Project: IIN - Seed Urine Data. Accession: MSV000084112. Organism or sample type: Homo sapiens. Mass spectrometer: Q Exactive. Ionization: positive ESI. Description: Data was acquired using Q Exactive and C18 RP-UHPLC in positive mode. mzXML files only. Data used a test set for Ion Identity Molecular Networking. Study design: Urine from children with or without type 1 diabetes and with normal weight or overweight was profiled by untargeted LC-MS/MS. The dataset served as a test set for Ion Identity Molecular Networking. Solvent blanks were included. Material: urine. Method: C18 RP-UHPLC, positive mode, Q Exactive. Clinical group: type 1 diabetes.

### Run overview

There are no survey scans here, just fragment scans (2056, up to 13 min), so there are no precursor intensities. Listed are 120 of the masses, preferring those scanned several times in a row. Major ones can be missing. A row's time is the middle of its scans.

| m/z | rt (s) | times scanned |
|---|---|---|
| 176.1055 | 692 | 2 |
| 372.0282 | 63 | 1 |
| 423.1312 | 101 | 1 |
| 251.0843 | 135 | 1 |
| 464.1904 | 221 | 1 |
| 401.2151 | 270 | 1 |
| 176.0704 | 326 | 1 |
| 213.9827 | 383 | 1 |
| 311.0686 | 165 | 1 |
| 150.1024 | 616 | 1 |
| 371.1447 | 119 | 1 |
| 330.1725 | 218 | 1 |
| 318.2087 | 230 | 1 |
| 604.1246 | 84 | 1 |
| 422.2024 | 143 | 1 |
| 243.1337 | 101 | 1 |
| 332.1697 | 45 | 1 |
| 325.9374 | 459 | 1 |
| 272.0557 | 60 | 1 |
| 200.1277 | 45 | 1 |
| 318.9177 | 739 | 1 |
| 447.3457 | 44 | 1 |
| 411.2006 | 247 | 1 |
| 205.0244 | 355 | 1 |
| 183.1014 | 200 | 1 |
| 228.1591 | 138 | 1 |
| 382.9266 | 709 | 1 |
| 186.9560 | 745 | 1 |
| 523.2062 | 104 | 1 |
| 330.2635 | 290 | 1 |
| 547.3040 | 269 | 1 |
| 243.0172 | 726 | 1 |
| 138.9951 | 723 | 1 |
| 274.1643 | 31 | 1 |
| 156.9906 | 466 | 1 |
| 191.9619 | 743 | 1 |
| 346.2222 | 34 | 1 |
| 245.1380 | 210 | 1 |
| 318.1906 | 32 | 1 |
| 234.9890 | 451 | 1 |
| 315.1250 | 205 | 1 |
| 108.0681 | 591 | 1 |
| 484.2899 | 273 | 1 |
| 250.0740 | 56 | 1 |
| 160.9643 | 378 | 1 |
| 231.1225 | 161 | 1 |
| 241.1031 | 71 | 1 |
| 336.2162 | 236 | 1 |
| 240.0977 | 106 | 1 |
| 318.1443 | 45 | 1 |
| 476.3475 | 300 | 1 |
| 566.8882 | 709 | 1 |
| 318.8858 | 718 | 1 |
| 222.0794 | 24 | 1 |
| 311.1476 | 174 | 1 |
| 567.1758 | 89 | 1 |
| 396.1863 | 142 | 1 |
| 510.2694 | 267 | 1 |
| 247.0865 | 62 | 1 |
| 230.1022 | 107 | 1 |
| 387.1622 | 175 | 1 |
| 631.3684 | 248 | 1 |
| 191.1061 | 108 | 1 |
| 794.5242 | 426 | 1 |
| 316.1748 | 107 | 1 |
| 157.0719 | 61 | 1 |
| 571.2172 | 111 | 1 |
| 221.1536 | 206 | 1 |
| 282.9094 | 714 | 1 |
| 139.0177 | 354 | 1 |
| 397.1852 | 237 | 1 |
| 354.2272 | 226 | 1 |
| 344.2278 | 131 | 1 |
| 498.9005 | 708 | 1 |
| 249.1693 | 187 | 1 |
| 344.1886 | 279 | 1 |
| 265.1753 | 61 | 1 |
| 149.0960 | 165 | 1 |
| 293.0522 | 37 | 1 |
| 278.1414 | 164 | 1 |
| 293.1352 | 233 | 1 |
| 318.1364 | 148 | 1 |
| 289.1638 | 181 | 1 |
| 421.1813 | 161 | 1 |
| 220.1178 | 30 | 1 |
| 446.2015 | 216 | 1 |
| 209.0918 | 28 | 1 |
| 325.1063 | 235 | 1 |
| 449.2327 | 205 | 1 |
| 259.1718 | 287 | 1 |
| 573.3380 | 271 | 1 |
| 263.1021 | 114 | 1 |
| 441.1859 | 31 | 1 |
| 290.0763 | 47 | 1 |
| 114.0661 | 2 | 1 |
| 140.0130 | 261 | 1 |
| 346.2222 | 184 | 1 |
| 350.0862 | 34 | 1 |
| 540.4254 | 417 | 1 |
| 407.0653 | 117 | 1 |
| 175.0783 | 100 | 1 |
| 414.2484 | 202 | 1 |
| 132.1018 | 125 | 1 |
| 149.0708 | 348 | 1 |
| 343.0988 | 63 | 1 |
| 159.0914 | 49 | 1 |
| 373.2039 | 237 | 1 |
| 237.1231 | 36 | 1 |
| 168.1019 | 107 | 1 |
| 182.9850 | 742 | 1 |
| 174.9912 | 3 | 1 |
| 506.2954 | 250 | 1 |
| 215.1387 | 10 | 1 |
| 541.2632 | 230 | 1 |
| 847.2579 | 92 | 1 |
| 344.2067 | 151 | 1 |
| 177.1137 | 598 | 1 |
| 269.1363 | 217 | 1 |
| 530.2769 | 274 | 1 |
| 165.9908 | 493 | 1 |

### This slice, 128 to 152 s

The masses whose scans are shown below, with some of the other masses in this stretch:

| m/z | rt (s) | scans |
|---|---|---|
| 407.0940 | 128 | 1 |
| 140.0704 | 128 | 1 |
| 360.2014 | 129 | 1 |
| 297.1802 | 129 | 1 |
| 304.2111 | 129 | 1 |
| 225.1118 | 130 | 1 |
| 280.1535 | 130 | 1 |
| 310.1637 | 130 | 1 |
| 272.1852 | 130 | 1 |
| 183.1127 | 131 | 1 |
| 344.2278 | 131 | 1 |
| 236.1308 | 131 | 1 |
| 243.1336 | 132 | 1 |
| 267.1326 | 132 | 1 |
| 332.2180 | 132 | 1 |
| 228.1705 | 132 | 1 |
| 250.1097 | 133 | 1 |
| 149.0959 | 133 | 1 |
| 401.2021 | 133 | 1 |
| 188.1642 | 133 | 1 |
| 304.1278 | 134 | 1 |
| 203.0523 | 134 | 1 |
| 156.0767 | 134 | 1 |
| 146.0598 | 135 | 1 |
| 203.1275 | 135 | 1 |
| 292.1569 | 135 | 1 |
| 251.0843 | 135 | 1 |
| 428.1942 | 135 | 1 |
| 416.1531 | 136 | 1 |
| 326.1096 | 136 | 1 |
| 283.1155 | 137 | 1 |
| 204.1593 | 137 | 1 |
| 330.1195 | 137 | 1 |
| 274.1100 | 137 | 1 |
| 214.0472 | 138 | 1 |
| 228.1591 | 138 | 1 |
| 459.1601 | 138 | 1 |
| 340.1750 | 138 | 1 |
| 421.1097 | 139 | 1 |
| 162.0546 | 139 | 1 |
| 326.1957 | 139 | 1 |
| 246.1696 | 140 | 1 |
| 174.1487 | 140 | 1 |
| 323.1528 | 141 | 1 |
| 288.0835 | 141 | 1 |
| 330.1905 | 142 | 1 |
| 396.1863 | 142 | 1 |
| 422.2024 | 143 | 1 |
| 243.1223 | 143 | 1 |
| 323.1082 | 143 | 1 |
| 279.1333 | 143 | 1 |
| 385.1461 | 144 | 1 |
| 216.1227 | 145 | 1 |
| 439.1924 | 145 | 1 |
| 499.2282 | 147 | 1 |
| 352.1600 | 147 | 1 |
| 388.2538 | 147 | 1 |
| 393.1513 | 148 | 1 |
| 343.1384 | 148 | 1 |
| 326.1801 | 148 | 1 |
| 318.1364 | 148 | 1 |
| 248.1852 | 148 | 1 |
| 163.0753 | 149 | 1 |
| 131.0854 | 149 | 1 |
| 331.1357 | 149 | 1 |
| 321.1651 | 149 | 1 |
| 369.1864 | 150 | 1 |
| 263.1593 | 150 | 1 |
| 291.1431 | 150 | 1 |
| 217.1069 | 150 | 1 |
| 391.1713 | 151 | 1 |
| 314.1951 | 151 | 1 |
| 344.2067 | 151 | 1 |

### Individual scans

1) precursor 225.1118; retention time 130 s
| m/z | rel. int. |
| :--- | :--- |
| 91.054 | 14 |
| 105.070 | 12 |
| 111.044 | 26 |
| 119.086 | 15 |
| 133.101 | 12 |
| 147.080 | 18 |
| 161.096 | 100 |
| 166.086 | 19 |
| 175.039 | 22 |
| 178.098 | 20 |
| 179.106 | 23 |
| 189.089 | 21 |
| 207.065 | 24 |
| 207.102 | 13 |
Ion C12H17O4+, likely [M+H]+ of C12H16O4; structure open.
Annotated peaks: 91.054 C7H7+; 105.070 C8H9+; 111.044 C6H7O2+; 119.086 C9H11+; 133.101 C10H13+ (C2H4O4 lost); 147.080 C10H11O+ (C2H6O3 lost); 161.096 C11H13O+ (CH2O2 + H2O lost); 178.098 C11H14O2+•; 179.106 C11H15O2+ (CH2O2 lost); 207.102 C12H15O3+ (H2O lost)

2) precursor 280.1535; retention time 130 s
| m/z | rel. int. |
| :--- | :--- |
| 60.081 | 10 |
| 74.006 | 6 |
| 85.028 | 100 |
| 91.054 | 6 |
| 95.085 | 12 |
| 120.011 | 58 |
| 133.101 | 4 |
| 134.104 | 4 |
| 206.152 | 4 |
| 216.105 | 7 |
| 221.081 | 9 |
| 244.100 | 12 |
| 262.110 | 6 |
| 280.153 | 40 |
Ion formula probably C15H22NO4+.
Annotated peaks: 60.081 C3H10N+; 85.028 C4H5O2+; 91.054 C7H7+; 95.085 C7H11+; 221.081 C12H13O4+ (C3H9N lost); 280.153 precursor

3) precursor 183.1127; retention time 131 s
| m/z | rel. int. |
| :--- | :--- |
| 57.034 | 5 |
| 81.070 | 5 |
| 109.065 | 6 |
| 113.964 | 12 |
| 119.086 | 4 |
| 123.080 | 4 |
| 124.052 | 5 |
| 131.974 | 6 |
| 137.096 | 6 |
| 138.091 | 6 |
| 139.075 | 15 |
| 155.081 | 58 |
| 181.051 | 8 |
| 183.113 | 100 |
Ion C9H15N2O2+, likely [M+H]+ of C9H14N2O2; structure open.
Annotated peaks: 57.034 C3H5O+; 81.070 C6H9+; 109.065 C7H9O+ (C2H6N2O lost); 123.080 C8H11O+ (CH4N2O lost); 138.091 C8H12NO+ (CH3NO lost); 139.075 C8H11O2+ (CH4N2 lost); 155.081 C7H11N2O2+ (C2H4 lost); 183.113 precursor

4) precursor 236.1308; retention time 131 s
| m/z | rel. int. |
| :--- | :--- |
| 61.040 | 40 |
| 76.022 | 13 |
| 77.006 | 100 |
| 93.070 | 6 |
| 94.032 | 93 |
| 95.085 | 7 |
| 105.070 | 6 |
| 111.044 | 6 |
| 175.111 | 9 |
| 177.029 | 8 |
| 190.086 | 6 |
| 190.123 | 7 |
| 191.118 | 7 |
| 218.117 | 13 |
Not annotated.

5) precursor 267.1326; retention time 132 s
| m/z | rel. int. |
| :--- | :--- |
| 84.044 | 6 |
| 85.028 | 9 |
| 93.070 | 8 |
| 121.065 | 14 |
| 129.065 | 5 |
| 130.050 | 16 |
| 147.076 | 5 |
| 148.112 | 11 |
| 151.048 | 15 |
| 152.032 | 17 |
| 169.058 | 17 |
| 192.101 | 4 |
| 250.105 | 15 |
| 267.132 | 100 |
Tentatively hexanoylglutamine, CCCCCC(=O)NC(CCC(N)=O)C(=O)O or a related isomer (C11H20N2O4, [M+Na]+). Class: Carboxylic acids and derivatives.
Ranked candidates for C11H20N2O4 [M+Na]+: 15% hexanoylglutamine, CCCCCC(=O)NC(CCC(N)=O)C(=O)O; 85% not listed
Annotated peaks: 84.044 C4H6NO+; 85.028 C4H5O2+; 93.070 C7H9+; 121.065 C8H9O+; 129.065 C5H9N2O2+; 130.050 C5H8NO3+; 147.076 C5H11N2O3+; 148.112 C10H14N+; 151.048 C5H8N2NaO2+; 152.032 C5H7NNaO3+; 169.058 C5H10N2NaO3+ (C6H10O lost); 192.101 C11H14NO2+; 250.105 C11H17NNaO4+ (NH3 lost); 267.132 precursor

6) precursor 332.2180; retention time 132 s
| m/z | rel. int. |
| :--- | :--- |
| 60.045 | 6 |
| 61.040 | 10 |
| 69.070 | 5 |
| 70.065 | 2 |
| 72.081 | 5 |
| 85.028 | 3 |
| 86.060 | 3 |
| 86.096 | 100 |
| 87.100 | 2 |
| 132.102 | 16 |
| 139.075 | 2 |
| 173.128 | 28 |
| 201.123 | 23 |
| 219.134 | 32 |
Ion C15H30N3O5+, likely [M+H]+ of C15H29N3O5; structure open.
Ranked candidates for C15H29N3O5 [M+H]+: 11% Ile-Ser-Ile, CCC(C)C(N)C(=O)NC(CO)C(=O)NC(C(=O)O)C(C)CC; 6% Leu-Ser-Leu, CC(C)CC(N)C(=O)NC(CO)C(=O)NC(CC(C)C)C(=O)O; 4% Ile-Ser-Leu, CCC(C)C(N)C(=O)NC(CO)C(=O)NC(CC(C)C)C(=O)O; 4% Leu-Ser-Ile, CCC(C)C(NC(=O)C(CO)NC(=O)C(N)CC(C)C)C(=O)O; 75% not listed
Annotated peaks: 60.045 C2H6NO+; 69.070 C5H9+; 72.081 C4H10N+; 86.096 C5H12N+; 132.102 C6H14NO2+; 173.128 C8H17N2O2+; 201.123 C9H17N2O3+; 219.134 C9H19N2O4+

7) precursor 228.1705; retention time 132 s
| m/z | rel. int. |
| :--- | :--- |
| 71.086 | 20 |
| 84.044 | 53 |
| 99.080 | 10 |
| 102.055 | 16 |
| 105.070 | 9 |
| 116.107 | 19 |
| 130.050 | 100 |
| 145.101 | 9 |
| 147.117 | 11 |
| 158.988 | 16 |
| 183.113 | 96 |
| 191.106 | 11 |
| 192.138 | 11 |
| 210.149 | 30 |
Ion formula probably C11H22N3O2+. This ion alone may not settle the call.
Annotated peaks: 71.086 C5H11+; 84.044 C4H6NO+; 99.080 C6H11O+; 102.055 C4H8NO2+; 105.070 C8H9+; 116.107 C6H14NO+; 183.113 C9H15N2O2+ (C2H7N lost)

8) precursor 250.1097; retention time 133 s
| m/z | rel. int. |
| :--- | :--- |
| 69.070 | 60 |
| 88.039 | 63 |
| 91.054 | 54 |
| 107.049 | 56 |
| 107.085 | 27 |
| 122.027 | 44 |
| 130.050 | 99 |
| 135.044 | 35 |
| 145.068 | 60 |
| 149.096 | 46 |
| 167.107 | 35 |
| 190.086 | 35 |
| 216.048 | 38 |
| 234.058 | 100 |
Ion formula probably C10H20NO4S+. This ion alone may not settle the call.
Annotated peaks: 69.070 C5H9+; 88.039 C3H6NO2+; 91.054 C7H7+; 107.049 C7H7O+; 107.085 C8H11+; 122.027 C3H8NO2S+; 130.050 C5H8NO3+; 135.044 C8H7O2+; 145.068 C7H13OS+; 149.096 C10H13O+; 167.107 C10H15O2+

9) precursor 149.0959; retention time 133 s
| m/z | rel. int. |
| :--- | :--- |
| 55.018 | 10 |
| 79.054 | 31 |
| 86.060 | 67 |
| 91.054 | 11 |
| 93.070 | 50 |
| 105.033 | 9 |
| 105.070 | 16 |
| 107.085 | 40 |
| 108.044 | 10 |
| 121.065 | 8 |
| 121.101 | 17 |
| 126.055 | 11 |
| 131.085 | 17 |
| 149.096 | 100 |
Ion formula C10H13O+; adduct and structure open.
Annotated peaks: 55.018 C3H3O+ (C7H10 lost); 79.054 C6H7+ (C4H6O lost); 91.054 C7H7+ (C3H6O lost); 93.070 C7H9+ (C3H4O lost); 105.033 C7H5O+ (C3H8 lost); 105.070 C8H9+ (C2H4O lost); 107.085 C8H11+ (C2H2O lost); 121.065 C8H9O+ (C2H4 lost); 121.101 C9H13+ (CO lost); 131.085 C10H11+ (H2O lost); 149.096 precursor

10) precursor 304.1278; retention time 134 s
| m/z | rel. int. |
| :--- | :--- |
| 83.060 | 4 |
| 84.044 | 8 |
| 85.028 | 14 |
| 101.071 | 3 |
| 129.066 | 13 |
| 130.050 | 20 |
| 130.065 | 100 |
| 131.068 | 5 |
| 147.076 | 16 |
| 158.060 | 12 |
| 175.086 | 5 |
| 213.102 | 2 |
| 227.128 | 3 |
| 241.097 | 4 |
Likely indol-3-ylacetylglutamine, NC(=O)CCC(NC(=O)Cc1c[nH]c2ccccc12)C(=O)O (C15H17N3O4, [M+H]+).
Ranked candidates for C15H17N3O4 [M+H]+: 72% indol-3-ylacetylglutamine, NC(=O)CCC(NC(=O)Cc1c[nH]c2ccccc12)C(=O)O; 28% not listed
Annotated peaks: 84.044 C4H6NO+; 85.028 C4H5O2+; 129.066 C5H9N2O2+; 130.050 C5H8NO3+ from *C(CCC(N)=O)C(=O)O; 130.065 C9H8N+ indolylmethyl (quinolinium); 147.076 C5H11N2O3+ from *NC(CCC(N)=O)C(=O)O; 158.060 C10H8NO+ from *C(=O)Cc1c[nH]c2ccccc12; 175.086 C10H11N2O+ from *NC(=O)Cc1c[nH]c2ccccc12

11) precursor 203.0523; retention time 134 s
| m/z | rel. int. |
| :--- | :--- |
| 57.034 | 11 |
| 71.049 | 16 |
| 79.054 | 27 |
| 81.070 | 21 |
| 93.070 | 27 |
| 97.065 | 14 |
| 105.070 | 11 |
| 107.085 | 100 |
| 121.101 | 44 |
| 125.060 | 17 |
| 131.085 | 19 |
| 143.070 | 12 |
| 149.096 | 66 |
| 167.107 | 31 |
Low-mass fragments fit 131.085 C10H11+, 105.070 C8H9+, 79.054 C6H7+, 71.049 C4H7O+, 57.034 C3H5O+.

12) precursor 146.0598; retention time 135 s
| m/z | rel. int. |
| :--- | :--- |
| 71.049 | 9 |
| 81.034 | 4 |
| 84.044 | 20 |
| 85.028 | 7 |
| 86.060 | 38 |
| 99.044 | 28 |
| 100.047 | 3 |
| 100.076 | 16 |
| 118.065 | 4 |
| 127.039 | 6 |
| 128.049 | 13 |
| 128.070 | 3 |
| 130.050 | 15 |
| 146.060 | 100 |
Ion formula C9H8NO+; adduct and structure open.

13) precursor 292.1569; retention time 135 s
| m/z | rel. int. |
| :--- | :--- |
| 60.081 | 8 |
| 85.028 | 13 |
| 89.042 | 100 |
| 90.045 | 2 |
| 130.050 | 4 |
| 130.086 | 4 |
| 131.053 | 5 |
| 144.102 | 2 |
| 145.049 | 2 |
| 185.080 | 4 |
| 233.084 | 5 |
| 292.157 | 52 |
Ion formula probably C13H26NO4S+. A better scan would help confirm this.
Annotated peaks: 60.081 C3H10N+; 85.028 C4H5O2+; 89.042 C4H9S+; 131.053 C6H11OS+; 185.080 C9H13O4+; 233.084 C10H17O4S+ (C3H9N lost); 292.157 precursor

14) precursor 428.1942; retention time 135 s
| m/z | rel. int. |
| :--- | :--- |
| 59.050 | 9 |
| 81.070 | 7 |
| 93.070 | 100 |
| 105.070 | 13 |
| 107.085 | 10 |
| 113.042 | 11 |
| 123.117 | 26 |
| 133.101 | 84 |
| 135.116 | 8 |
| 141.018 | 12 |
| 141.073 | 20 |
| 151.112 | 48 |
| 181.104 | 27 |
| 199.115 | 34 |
Low-mass fragments fit 151.112 C10H15O+, 135.116 C10H15+, 133.101 C10H13+, 123.117 C9H15+, 107.085 C8H11+, 105.070 C8H9+, 93.070 C7H9+, 81.070 C6H9+, 59.050 C3H7O+. Candidate ion formulas, none certain: C17H34NO9S+ 0.32.

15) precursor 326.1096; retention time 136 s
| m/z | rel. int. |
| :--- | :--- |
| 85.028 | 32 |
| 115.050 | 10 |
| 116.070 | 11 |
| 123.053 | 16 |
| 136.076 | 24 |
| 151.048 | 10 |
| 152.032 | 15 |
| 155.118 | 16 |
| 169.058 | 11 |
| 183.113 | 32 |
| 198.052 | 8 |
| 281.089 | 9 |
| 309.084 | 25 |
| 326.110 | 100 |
Comes out with scan 10, and the two masses fit one molecule, C15H17N3O4, as [M+H]+ there and [M+Na]+ here. The ion is then C15H17N3NaO4+.
Ranked candidates for C15H17N3O4 [M+Na]+: 35% indol-3-ylacetylglutamine, NC(=O)CCC(NC(=O)Cc1c[nH]c2ccccc12)C(=O)O; 65% not listed
Annotated peaks: 85.028 C4H5O2+; 115.050 C4H7N2O2+; 116.070 C5H10NO2+; 123.053 C4H8N2NaO+; 136.076 C8H10NO+; 151.048 C5H8N2NaO2+; 152.032 C5H7NNaO3+; 169.058 C5H10N2NaO3+; 183.113 C9H15N2O2+; 198.052 C10H9NNaO2+; 281.089 C14H14N2NaO3+ (CH3NO lost); 309.084 C15H14N2NaO4+ (NH3 lost); 326.110 precursor

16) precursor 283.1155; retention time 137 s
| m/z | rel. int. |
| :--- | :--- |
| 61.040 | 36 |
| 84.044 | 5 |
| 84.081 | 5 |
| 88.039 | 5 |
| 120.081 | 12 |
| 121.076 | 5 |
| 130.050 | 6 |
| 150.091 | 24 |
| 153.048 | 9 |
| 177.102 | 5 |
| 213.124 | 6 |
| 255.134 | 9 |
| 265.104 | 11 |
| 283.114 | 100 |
Mass differences fit H2O to 265.104. Low-mass fragments fit 150.091 C9H12NO+, 130.050 C5H8NO3+, 121.076 C7H9N2+, 120.081 C8H10N+, 88.039 C3H6NO2+, 84.081 C5H10N+, 84.044 C4H6NO+.

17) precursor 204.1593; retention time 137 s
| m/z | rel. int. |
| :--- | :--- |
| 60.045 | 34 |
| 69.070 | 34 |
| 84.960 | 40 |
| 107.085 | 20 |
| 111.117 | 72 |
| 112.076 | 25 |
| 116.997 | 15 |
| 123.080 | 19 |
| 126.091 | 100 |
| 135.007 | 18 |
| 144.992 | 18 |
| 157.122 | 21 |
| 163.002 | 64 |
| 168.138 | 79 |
Ion C10H22NO3+, likely [M+H]+ of C10H21NO3; structure open.
Annotated peaks: 60.045 C2H6NO+; 69.070 C5H9+; 107.085 C8H11+; 111.117 C8H15+ (C2H7NO3 lost); 112.076 C6H10NO+; 123.080 C8H11O+; 126.091 C7H12NO+; 157.122 C9H17O2+ (CH5NO lost); 168.138 C10H18NO+ (2 H2O lost)

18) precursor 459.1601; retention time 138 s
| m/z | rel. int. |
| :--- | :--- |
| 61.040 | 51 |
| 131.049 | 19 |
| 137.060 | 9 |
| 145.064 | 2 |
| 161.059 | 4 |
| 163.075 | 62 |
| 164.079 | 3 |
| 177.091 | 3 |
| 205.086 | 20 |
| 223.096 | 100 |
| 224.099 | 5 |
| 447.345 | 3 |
Candidate ion formulas, none certain: C19H27N2O11+ 0.78. If right, neutral C19H26N2O11, [M+H]+. If C19H27N2O11+: fragments: 223.096 C12H15O4+, 205.086 C12H13O3+, 163.075 C10H11O2+, 137.060 C8H9O2+, 131.049 C9H7O+.

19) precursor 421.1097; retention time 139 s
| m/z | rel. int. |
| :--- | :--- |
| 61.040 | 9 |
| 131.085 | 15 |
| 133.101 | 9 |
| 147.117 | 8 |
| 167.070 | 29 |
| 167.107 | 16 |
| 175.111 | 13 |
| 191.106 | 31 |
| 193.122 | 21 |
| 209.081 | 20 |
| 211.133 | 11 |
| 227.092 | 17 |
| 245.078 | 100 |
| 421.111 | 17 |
Ion C18H22NaO10+, likely [M+Na]+ of C18H22O10; structure open.
Annotated peaks: 131.085 C10H11+; 133.101 C10H13+; 147.117 C11H15+; 167.070 C9H11O3+; 167.107 C10H15O2+; 175.111 C12H15O+; 191.106 C12H15O2+; 193.122 C12H17O2+; 209.081 C11H13O4+; 211.133 C12H19O3+; 227.092 C11H15O5+; 245.078 C12H14NaO4+; 421.111 precursor

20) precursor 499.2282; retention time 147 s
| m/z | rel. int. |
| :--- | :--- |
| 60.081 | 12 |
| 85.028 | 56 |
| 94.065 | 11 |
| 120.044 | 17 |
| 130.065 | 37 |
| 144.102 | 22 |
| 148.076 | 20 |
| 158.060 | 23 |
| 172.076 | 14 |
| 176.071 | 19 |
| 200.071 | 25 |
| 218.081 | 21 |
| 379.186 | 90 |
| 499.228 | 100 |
Ion C23H35N2O10+, likely [M+H]+ of C23H34N2O10; structure open.
Ranked candidates for C23H34N2O10 [M+H]+: 15% C[N+](C)(C)CC(CC(=O)[O-])OC(=O)CCC(=O)c1ccccc1NC1OC(CO)C(O)C(O)C1O (in silico); 85% not listed
Annotated peaks: 60.081 C3H10N+; 85.028 C4H5O2+; 94.065 C6H8N+; 120.044 C7H6NO+; 130.065 C9H8N+; 144.102 C7H14NO2+; 148.076 C9H10NO+; 158.060 C10H8NO+; 172.076 C11H10NO+; 176.071 C10H10NO2+; 200.071 C12H10NO2+; 218.081 C12H12NO3+; 379.186 C19H27N2O6+; 499.228 precursor

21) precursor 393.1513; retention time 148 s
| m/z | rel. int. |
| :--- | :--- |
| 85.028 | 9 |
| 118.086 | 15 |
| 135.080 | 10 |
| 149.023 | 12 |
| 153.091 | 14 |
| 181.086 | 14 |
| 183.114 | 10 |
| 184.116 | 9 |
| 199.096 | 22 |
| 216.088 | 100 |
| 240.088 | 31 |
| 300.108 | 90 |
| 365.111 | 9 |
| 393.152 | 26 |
[M+H]+ of C16H20N6O6; best candidate, uncertain: COC(=O)NC(C(=O)OC)C(O)Cc1c(C)nc2n(C)c3nc[nH]c3c(=O)n12. A better scan would help confirm this.
Ranked candidates for C16H20N6O6 [M+H]+: 61% COC(=O)NC(C(=O)OC)C(O)Cc1c(C)nc2n(C)c3nc[nH]c3c(=O)n12; 39% not listed
Annotated peaks: 85.028 C4H5O2+; 118.086 C5H12NO2+; 135.080 C9H11O+; 149.023 C8H5O3+; 153.091 C9H13O2+; 181.086 C10H13O3+; 199.096 C10H15O4+; 216.088 C10H10N5O+; 240.088 C12H10N5O+; 300.108 C14H14N5O3+ (C2H7NO3 lost); 393.152 precursor

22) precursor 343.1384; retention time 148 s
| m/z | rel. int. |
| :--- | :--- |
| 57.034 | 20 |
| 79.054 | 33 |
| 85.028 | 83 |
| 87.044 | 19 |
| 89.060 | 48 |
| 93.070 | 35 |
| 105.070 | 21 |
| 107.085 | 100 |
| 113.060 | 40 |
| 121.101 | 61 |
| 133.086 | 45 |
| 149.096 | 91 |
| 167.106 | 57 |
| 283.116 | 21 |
Ion formula C16H23O8+; adduct and structure open.
Annotated peaks: 57.034 C3H5O+; 79.054 C6H7+; 85.028 C4H5O2+; 87.044 C4H7O2+; 89.060 C4H9O2+; 93.070 C7H9+; 105.070 C8H9+; 107.085 C8H11+; 113.060 C6H9O2+; 121.101 C9H13+; 133.086 C6H13O3+; 149.096 C10H13O+; 167.106 C10H15O2+

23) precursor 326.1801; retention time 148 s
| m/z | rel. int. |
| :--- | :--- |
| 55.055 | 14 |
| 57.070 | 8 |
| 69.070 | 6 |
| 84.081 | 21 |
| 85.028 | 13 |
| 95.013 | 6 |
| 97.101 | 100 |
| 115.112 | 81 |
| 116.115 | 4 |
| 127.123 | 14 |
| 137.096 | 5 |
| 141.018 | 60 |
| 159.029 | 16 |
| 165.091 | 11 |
Ion formula probably C13H28NO8+. This ion alone may not settle the call.
Annotated peaks: 55.055 C4H7+; 57.070 C4H9+; 69.070 C5H9+; 85.028 C4H5O2+; 95.013 C5H3O2+; 97.101 C7H13+; 115.112 C7H15O+; 137.096 C9H13O+; 141.018 C6H5O4+; 159.029 C6H7O5+; 165.091 C10H13O2+

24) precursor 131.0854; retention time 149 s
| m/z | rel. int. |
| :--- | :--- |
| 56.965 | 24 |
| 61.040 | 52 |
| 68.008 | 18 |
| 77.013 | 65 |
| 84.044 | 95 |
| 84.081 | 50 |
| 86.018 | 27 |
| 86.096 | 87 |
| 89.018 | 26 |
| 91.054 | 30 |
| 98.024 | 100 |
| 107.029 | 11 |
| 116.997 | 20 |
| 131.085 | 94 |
Low-mass fragments fit 91.054 C7H7+.

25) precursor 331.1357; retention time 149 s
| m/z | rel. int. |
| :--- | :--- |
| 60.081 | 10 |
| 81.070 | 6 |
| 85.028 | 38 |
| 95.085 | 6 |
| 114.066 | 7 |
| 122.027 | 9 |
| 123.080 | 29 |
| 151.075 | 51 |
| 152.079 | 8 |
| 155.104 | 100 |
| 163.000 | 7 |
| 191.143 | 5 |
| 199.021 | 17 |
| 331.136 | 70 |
Ion C13H24NaO8+, likely [M+Na]+ of C13H24O8; structure open.
Ranked candidates for C13H24O8 [M+Na]+: 19% 3,4,5-trihydroxy-6-(1-methoxyhexoxy)oxane-2-carboxylic acid, CCCCCC(OC)OC1OC(C(=O)O)C(O)C(O)C1O; 81% not listed
Annotated peaks: 81.070 C6H9+; 85.028 C4H5O2+; 95.085 C7H11+; 123.080 C8H11O+; 151.075 C9H11O2+; 155.104 C7H16NaO2+; 199.021 C6H8NaO6+; 331.136 precursor

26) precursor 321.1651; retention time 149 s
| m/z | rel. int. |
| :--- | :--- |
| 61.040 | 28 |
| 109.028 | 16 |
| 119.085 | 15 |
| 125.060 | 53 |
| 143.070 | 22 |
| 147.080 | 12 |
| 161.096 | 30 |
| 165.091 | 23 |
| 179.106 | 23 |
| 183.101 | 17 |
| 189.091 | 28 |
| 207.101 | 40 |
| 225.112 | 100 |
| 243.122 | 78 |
Ion formula probably C13H25N2O7+. This ion alone may not settle the call.
Annotated peaks: 109.028 C6H5O2+; 119.085 C9H11+; 125.060 C7H9O2+; 143.070 C7H11O3+; 147.080 C10H11O+; 161.096 C11H13O+; 165.091 C10H13O2+; 179.106 C11H15O2+; 183.101 C10H15O3+; 189.091 C12H13O2+; 207.101 C12H15O3+; 225.112 C12H17O4+; 243.122 C12H19O5+ (CH6N2O2 lost)

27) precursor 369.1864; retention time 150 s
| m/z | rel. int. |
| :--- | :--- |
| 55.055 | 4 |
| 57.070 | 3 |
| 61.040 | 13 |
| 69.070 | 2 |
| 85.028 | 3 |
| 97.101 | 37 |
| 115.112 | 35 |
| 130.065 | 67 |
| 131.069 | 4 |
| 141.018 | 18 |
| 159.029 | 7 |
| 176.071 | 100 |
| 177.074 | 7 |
Ion formula C14H29N2O9+; adduct and structure open. This ion alone may not settle the call.
Annotated peaks: 97.101 C7H13+; 115.112 C7H15O+; 130.065 C9H8N+; 141.018 C6H5O4+; 159.029 C6H7O5+; 176.071 C10H10NO2+

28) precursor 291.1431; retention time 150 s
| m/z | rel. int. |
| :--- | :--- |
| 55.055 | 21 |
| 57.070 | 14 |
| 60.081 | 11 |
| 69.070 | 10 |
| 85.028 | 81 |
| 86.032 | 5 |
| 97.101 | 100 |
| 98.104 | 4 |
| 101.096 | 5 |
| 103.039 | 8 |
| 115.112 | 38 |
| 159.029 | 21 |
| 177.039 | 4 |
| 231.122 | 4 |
Ion C13H23O7+, likely [M+H]+ of C13H22O7; structure open.
Annotated peaks: 55.055 C4H7+; 57.070 C4H9+; 69.070 C5H9+; 85.028 C4H5O2+; 97.101 C7H13+; 101.096 C6H13O+; 103.039 C4H7O3+; 115.112 C7H15O+; 159.029 C6H7O5+; 231.122 C11H19O5+ (C2H4O2 lost)

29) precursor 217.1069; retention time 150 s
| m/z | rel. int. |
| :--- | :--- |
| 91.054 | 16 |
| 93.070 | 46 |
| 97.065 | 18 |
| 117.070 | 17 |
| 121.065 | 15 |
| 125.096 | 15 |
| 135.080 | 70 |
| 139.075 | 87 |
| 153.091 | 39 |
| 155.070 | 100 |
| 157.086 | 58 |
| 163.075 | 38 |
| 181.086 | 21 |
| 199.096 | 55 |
Ion formula C10H17O5+; adduct and structure open.
Annotated peaks: 91.054 C7H7+; 93.070 C7H9+; 97.065 C6H9O+; 117.070 C9H9+; 121.065 C8H9O+; 125.096 C8H13O+ (C2H4O4 lost); 135.080 C9H11O+; 139.075 C8H11O2+ (C2H6O3 lost); 153.091 C9H13O2+ (CH2O2 + H2O lost); 155.070 C8H11O3+ (C2H6O2 lost); 157.086 C8H13O3+ (C2H4O2 lost); 163.075 C10H11O2+ (3 H2O lost); 181.086 C10H13O3+ (2 H2O lost); 199.096 C10H15O4+ (H2O lost)

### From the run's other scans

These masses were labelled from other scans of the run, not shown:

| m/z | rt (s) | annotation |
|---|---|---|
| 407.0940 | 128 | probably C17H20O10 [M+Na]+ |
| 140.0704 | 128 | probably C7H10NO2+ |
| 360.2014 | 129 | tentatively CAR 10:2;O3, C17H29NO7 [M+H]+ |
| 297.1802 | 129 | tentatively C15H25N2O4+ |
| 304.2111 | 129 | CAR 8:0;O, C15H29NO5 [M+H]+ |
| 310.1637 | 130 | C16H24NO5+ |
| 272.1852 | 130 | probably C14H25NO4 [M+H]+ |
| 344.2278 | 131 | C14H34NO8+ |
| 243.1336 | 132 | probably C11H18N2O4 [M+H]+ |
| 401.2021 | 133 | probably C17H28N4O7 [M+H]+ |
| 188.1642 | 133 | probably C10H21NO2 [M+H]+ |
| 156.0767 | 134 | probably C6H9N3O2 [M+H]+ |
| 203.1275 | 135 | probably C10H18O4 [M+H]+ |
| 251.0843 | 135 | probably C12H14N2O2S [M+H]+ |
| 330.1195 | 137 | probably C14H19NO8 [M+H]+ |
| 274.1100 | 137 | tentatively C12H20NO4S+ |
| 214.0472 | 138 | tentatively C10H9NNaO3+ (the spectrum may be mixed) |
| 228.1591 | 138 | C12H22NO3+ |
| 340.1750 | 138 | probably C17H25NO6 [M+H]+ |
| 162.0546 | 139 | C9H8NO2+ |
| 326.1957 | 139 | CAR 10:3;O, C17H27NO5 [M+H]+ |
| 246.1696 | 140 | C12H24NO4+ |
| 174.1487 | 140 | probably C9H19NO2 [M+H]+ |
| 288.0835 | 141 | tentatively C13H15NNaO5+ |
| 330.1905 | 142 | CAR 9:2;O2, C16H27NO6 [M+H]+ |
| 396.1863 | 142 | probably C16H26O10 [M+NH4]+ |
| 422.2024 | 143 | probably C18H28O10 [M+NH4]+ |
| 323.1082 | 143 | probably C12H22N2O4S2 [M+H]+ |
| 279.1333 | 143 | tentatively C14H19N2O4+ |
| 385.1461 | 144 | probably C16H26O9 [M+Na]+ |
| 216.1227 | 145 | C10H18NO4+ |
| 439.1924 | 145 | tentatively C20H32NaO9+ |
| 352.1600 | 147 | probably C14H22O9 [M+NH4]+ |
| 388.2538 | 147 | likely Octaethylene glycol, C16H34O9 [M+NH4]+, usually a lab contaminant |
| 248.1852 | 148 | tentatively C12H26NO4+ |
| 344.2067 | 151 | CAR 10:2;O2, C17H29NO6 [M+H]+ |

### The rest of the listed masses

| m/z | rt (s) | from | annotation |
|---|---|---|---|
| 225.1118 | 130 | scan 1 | probably C12H16O4 [M+H]+ |
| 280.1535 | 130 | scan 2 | tentatively C15H22NO4+ |
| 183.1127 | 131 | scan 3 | probably C9H14N2O2 [M+H]+ |
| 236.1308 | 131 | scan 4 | unlabelled |
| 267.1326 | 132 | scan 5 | tentatively hexanoylglutamine or an isomer, C11H20N2O4 [M+Na]+ |
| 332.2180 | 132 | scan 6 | probably C15H29N3O5 [M+H]+ |
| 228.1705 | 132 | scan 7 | tentatively C11H22N3O2+ |
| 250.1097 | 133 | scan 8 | tentatively C10H20NO4S+ |
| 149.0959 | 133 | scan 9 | C10H13O+ |
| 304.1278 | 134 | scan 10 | likely indol-3-ylacetylglutamine, C15H17N3O4 [M+H]+ |
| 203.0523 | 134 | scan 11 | unlabelled |
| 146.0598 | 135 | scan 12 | probably C9H8NO+ |
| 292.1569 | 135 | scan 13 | tentatively C13H26NO4S+ |
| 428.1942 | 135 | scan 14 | unlabelled |
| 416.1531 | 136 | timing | probably [M+NH4]+ of the molecule that gives 421.1097 (C18H22O10) |
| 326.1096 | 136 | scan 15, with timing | probably [M+Na]+ of the molecule that gives 304.1278 (likely indol-3-ylacetylglutamine) |
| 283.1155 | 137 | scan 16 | unlabelled |
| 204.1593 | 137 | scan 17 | probably C10H21NO3 [M+H]+ |
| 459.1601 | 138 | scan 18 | unlabelled |
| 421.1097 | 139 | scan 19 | probably C18H22O10 [M+Na]+ |
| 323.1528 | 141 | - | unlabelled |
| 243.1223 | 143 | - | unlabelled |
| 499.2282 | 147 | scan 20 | probably C23H34N2O10 [M+H]+ |
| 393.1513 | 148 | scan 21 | tentatively COC(=O)NC(C(=O)OC)C(O)Cc1c(C)nc2n(C)c3nc[nH]c3c(=O)n12, C16H20N6O6 [M+H]+ |
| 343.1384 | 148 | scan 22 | C16H23O8+ |
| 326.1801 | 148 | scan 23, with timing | probably [M+NH4]+ of the molecule that gives 331.1357 (C13H24O8) |
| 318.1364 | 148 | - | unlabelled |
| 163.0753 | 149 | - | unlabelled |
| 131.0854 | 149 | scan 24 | unlabelled |
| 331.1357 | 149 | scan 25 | probably C13H24O8 [M+Na]+ |
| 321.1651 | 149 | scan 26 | tentatively C13H25N2O7+ |
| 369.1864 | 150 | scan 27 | probably C14H29N2O9+ |
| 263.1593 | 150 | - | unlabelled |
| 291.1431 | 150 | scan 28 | probably C13H22O7 [M+H]+ |
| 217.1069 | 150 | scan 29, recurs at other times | C10H17O5+ (perhaps background, or a peak's tail) |
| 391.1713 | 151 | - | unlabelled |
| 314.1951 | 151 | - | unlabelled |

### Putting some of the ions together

- At 134 s, 2 masses probably come from one molecule, likely indol-3-ylacetylglutamine (C15H17N3O4): 304.1278 [M+H]+ and 326.1096 [M+Na]+.
- At 139 s, 2 masses probably come from one molecule, C18H22O10: 421.1097 [M+Na]+ and 416.1531 [M+NH4]+.
- At 149 s, 2 masses probably come from one molecule, C13H24O8: 331.1357 [M+Na]+ and 326.1801 [M+NH4]+.